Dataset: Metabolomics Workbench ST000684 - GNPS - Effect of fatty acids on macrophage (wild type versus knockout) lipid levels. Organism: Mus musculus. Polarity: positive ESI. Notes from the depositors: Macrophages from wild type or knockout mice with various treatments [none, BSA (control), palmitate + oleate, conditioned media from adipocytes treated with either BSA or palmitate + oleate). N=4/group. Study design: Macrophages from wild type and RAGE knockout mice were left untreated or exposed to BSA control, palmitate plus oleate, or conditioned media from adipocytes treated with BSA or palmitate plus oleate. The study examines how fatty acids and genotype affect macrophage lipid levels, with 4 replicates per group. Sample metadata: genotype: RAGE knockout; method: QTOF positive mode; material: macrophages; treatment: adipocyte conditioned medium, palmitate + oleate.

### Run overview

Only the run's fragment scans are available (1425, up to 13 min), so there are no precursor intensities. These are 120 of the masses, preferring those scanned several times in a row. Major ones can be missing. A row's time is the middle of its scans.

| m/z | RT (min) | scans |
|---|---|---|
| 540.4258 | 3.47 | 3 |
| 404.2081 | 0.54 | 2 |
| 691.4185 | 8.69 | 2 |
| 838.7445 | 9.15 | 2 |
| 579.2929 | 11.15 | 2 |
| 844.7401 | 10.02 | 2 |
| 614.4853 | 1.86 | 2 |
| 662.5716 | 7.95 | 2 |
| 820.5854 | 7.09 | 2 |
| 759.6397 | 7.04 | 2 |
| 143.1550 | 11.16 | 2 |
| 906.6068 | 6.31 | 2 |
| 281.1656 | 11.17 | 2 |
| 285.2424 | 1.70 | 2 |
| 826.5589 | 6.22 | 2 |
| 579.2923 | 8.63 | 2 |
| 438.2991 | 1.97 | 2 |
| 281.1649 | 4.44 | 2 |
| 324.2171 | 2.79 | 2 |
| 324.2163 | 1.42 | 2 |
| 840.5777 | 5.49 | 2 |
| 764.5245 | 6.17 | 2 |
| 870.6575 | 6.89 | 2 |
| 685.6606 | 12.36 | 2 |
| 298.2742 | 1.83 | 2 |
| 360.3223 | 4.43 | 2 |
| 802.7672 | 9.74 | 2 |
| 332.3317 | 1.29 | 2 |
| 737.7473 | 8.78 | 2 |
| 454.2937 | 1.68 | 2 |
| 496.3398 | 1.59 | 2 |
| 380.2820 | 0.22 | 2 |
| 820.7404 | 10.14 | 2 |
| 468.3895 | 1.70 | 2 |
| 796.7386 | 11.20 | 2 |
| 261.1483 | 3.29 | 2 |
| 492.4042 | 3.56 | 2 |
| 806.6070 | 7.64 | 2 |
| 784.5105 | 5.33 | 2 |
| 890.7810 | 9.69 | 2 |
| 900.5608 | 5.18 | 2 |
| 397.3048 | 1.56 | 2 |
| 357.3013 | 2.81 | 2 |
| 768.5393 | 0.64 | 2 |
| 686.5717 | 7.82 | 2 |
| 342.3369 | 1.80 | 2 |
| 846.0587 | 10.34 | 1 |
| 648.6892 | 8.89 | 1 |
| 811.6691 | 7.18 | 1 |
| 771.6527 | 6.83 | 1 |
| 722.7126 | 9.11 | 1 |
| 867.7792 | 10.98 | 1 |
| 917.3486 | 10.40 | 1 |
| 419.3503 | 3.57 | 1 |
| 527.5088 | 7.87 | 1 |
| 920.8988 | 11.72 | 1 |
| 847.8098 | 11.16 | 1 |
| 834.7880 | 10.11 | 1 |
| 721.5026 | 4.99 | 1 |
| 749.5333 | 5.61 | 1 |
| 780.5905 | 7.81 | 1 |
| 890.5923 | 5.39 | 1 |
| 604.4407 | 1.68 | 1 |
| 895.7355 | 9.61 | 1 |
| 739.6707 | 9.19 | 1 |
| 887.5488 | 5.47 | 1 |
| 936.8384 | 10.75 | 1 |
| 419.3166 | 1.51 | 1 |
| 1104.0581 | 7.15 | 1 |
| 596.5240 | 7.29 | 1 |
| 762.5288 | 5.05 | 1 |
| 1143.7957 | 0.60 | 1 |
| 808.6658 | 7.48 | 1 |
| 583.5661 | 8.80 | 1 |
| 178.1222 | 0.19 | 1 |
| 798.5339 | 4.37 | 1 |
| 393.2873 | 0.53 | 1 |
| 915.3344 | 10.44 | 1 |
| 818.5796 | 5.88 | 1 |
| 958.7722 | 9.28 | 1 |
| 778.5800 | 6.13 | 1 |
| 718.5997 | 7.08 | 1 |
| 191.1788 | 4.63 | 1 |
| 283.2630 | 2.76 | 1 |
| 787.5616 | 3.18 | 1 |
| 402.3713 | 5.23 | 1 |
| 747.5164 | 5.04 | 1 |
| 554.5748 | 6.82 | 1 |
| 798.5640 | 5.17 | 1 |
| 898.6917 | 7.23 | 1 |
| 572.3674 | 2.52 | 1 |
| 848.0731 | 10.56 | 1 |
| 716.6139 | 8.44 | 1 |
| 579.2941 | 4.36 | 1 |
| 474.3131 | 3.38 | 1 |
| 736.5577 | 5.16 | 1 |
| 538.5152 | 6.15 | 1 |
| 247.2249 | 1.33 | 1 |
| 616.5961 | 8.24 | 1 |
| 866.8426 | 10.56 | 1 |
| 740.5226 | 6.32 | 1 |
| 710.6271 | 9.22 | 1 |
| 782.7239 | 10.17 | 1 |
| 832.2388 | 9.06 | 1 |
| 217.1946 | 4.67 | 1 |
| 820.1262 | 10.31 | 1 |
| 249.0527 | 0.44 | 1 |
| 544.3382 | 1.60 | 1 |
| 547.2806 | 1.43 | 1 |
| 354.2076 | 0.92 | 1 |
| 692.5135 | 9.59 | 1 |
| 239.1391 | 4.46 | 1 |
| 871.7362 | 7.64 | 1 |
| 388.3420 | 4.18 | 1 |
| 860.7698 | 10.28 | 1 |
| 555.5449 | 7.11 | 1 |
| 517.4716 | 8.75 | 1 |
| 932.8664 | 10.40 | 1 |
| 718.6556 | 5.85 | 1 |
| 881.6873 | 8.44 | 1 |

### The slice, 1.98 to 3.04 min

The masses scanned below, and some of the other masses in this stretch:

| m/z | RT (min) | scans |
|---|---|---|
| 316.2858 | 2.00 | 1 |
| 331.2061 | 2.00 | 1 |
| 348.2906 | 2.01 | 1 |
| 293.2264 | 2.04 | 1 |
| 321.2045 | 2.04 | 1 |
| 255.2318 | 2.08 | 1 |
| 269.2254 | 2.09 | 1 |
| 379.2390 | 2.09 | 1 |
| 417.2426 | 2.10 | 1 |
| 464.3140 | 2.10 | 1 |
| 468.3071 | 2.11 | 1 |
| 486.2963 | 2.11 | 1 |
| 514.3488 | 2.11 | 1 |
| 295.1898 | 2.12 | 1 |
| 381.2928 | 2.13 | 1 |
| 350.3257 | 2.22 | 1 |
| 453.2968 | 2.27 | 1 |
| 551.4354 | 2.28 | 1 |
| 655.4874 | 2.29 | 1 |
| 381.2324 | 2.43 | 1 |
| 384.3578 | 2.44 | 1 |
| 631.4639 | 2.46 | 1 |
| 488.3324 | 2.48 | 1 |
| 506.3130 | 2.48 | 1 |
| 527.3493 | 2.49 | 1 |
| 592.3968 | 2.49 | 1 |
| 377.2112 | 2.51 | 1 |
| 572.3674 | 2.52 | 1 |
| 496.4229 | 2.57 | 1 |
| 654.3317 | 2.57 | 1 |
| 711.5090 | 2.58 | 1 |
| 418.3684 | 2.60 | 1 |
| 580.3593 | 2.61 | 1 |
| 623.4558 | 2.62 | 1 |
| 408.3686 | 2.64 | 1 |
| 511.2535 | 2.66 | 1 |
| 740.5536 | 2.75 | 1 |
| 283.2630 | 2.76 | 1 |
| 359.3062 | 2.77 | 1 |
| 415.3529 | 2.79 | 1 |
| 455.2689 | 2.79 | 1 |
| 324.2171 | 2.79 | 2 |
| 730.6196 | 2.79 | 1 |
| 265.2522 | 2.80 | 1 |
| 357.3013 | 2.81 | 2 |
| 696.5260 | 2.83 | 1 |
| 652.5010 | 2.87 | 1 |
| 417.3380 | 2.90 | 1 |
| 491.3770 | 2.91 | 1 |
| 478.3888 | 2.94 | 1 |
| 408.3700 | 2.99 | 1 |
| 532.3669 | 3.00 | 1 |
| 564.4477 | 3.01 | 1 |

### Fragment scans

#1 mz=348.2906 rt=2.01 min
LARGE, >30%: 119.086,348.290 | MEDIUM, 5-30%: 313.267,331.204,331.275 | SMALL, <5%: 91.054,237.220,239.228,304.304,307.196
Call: Candidate ion formulas, none certain: C22H38NO2+ 0.19. Low-mass fragments fit 119.086 C9H11+, 91.054 C7H7+.

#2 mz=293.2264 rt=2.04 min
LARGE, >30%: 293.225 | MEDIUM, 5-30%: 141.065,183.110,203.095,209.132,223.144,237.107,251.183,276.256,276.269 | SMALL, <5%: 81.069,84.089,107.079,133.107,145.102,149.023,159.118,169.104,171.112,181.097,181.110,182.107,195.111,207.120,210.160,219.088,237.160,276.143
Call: Low-mass fragments fit 145.102 C11H13+, 81.069 C6H9+.

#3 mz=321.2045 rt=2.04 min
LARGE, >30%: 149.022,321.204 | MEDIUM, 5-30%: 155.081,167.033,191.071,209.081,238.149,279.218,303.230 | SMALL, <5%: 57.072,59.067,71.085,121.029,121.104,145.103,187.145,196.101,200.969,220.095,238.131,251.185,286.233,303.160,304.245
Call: Tentative composition C19H29O4+. This scan alone may not settle the call.

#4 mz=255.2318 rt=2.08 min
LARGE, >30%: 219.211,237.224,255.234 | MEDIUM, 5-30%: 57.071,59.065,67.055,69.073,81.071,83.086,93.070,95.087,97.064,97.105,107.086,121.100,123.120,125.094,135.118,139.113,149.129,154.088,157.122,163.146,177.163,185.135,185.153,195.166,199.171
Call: Mass differences fit 2 H2O to 219.211. Low-mass fragments fit 83.086 C6H11+, 67.055 C5H7+.

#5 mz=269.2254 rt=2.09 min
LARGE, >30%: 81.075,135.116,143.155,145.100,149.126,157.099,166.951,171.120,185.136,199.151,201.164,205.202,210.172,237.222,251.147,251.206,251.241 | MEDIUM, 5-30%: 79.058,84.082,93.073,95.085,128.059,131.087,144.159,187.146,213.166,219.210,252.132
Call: Mass differences fit C5H8 to 201.164. Low-mass fragments fit 95.085 C7H11+.

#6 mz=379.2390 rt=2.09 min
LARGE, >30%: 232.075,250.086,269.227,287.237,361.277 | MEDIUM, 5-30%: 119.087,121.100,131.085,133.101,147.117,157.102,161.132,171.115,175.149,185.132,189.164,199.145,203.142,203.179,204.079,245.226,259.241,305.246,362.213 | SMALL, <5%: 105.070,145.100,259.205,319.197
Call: [M+NH4]+ of C24H27NO2; best candidate, uncertain: Octocrylene, CCCCC(CC)COC(=O)C(C#N)=C(c1ccccc1)c1ccccc1.

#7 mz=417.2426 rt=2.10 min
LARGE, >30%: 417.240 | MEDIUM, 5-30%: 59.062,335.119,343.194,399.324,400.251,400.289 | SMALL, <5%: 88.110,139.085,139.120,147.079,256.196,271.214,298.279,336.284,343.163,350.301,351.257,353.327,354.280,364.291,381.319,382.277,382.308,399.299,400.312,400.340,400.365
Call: Not annotated.

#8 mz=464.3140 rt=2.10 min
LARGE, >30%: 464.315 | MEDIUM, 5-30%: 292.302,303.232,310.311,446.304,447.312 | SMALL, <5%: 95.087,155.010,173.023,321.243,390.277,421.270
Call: Composition C23H47NO6P+; not identified further. Confidence 0.98. Likely class: Glycerophospholipids.
Peak formulas, by exact mass: 155.010 C3H8O5P+; 303.232 C20H31O2+; 310.311 C20H40NO+ loss of C3H7O5P; 321.243 C20H33O3+; 390.277 C20H41NO4P+ loss of C3H6O2; 446.304 C23H45NO5P+ loss of H2O; 464.315 C23H47NO6P+ precursor

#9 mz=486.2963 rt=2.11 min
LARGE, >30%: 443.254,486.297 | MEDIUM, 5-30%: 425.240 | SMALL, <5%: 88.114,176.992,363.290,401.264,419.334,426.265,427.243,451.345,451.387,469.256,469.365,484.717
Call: Tentatively the lipid LPE O-18:2 (C23H46NO6P, [M+Na]+). Another ion of the same compound would help confirm this. Confidence 0.50.
Peak formulas, by exact mass: 176.992 C3H7NaO5P+; 443.254 C21H41NaO6P+ loss of C2H5N; 486.297 C23H46NNaO6P+ precursor

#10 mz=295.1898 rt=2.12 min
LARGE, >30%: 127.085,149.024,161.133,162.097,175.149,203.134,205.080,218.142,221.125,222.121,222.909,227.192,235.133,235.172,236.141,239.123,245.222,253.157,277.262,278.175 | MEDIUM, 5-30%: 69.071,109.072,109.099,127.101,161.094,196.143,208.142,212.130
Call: Low-mass fragments fit 161.133 C12H17+, 69.071 C5H9+.

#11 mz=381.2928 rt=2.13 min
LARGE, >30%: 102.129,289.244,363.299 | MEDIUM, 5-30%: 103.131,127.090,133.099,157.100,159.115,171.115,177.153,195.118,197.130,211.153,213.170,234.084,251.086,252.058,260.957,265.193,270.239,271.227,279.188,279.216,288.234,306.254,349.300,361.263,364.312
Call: No annotation.

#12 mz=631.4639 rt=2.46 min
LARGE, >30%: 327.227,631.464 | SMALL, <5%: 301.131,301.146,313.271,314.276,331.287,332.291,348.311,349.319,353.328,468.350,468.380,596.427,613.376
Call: Candidate ion formulas, none certain: C32H63N4O8+ 0.12.

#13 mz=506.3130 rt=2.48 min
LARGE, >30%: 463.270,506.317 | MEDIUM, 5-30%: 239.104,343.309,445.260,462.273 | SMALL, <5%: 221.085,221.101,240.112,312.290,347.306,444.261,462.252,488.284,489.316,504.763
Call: Tentative composition C23H48NNaO7P+. The selected precursor is its M+2 isotope peak.

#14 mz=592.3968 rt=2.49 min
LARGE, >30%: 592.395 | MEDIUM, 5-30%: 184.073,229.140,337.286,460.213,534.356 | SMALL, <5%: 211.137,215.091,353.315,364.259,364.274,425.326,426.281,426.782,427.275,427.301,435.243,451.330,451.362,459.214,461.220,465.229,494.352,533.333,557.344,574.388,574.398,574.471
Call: Tentatively the lipid PC 22:1 (C30H59NO8P, [M]+).

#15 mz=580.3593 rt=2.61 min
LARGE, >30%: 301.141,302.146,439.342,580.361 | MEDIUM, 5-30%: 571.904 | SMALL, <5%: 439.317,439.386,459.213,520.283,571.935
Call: Candidate ion formulas, none certain: C28H55NO9P+ 0.57; C30H50N3O8+ 0.18. Top candidate: [M+H]+ of C28H54NO9P. If C28H55NO9P+: peaks explained: 439.342 C26H47O5+, 301.141 C11H26O7P+. Mass differences fit C2H8NO4P to 439.342.

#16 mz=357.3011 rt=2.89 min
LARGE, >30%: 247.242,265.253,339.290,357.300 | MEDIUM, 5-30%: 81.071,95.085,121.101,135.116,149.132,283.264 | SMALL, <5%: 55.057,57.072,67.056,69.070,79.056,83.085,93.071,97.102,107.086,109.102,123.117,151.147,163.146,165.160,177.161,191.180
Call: C21H40O4, seen as [M+H]+: MG 18:1. Double-bond position and branching are not determined. (monoacylglycerol).
Peak formulas, by exact mass: 81.071 C6H9+; 83.085 C6H11+; 93.071 C7H9+; 95.085 C7H11+; 97.102 C7H13+; 107.086 C8H11+; 109.102 C8H13+; 121.101 C9H13+; 123.117 C9H15+; 135.116 C10H15+; 149.132 C11H17+; 151.147 C11H19+; 191.180 C14H23+; 247.242 C18H31+; 265.253 C18H33O+ loss of C3H8O3; 283.264 C18H35O2+ loss of C3H6O2; 339.290 C21H39O3+ loss of H2O; 357.300 C21H41O4+ precursor

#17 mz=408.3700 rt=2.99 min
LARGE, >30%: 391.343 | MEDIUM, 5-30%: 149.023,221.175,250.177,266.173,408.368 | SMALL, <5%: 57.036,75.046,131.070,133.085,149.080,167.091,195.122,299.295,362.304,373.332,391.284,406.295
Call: Tentative composition C22H50NO5+. Confidence 0.66.
Possible structures for C22H46O5 [M+NH4]+ (probability): 2-[2-[2-(2-tetradecoxyethoxy)ethoxy]ethoxy]ethanol, CCCCCCCCCCCCCCOCCOCCOCCOCCO (21%); CC(C)CCCC(C)CCCC(C)CCCOCC(O)COCC(O)CO (14%); 3-(3-hexadecoxy-2-hydroxypropoxy)propane-1,2-diol, CCCCCCCCCCCCCCCCOCC(O)COCC(O)CO (3%); not listed (62%)
Peak formulas, by exact mass: 149.080 C6H13O4+; 221.175 C11H25O4+ loss of C11H25NO; 391.343 C22H47O5+ loss of NH3; 408.368 C22H50NO5+ precursor

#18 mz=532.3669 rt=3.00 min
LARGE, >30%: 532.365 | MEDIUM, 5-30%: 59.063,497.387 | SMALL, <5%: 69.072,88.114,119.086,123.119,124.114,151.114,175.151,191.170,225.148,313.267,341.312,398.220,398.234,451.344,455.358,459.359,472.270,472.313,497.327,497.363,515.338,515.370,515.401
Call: Mass differences fit NH3 to 515.338. Low-mass fragments fit 119.086 C9H11+.

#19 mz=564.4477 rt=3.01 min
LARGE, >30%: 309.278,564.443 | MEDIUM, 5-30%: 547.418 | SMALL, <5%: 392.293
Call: Tentatively CCCCCCCCC=CCCCCCCCC(=O)OCCOCCOCCOCCOCCOCCO or a related isomer (C30H58O8, [M+NH4]+). Confidence 0.63. Likely class: Fatty Acyls.
Peak formulas, by exact mass: 309.278 C20H37O2+; 547.418 C30H59O8+ loss of NH3; 564.443 C30H62NO8+ precursor

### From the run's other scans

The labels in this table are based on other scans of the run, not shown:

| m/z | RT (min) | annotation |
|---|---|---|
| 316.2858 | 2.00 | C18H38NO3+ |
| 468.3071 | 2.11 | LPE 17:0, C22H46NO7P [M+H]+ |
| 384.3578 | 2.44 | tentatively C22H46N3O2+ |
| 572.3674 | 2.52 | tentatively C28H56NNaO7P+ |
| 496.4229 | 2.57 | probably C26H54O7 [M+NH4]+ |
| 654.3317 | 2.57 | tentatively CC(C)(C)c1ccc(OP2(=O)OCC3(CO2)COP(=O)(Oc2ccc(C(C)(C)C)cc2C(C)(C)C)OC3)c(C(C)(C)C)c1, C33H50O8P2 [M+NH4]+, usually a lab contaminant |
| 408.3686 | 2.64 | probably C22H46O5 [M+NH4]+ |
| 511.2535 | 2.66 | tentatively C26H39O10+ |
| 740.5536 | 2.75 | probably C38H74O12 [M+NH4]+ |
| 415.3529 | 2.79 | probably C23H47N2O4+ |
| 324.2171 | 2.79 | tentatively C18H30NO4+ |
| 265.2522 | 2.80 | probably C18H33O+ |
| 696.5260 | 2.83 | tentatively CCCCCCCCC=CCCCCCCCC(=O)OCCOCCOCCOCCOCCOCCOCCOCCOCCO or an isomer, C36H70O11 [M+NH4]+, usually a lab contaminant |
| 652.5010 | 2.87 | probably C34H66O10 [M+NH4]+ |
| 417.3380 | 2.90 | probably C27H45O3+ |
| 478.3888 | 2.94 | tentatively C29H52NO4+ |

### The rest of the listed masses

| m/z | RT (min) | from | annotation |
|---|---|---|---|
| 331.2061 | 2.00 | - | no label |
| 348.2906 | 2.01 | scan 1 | no label |
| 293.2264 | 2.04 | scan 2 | no label |
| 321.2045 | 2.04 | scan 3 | tentatively C19H29O4+ |
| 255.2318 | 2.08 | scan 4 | no label |
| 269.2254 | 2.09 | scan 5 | no label |
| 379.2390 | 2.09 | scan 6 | tentatively Octocrylene, C24H27NO2 [M+NH4]+, usually a lab contaminant |
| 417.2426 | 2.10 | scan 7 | no label |
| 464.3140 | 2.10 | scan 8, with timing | probably [M+H]+ of the molecule that gives 486.2963 (tentatively LPE O-18:2) |
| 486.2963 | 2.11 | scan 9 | tentatively LPE O-18:2, C23H46NO6P [M+Na]+ |
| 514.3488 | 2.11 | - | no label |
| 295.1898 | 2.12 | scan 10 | no label |
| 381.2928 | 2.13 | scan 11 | no label |
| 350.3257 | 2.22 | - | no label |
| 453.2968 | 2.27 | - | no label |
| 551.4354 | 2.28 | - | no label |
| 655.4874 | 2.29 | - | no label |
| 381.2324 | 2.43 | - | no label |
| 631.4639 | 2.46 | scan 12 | no label |
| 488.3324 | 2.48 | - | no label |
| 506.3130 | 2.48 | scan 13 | perhaps an isotope peak of C23H48NNaO7P+ |
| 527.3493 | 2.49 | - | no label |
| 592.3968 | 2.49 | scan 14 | tentatively PC 22:1, C30H59NO8P [M]+ |
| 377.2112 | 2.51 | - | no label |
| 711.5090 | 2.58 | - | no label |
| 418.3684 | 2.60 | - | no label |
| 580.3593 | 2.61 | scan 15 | no label |
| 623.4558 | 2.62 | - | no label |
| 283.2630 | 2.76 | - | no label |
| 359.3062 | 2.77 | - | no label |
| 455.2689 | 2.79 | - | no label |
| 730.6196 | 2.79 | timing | probably [2M+NH4]+ of the molecule that gives 357.3013 (putatively MG 18:1) |
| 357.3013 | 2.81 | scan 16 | putatively MG 18:1, C21H40O4 [M+H]+ |
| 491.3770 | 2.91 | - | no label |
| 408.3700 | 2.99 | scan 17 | tentatively C22H50NO5+ |
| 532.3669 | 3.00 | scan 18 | no label |
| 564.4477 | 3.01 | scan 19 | tentatively CCCCCCCCC=CCCCCCCCC(=O)OCCOCCOCCOCCOCCOCCO or an isomer, C30H58O8 [M+NH4]+, usually a lab contaminant |

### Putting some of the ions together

- At 2.11 min, 2 masses probably come from one molecule, tentatively LPE O-18:2 (C23H46NO6P): 486.2963 [M+Na]+ and 464.3140 [M+H]+.
- At 2.81 min, 2 masses probably come from one molecule, putatively MG 18:1 (C21H40O4): 357.3013 [M+H]+ and 730.6196 [2M+NH4]+.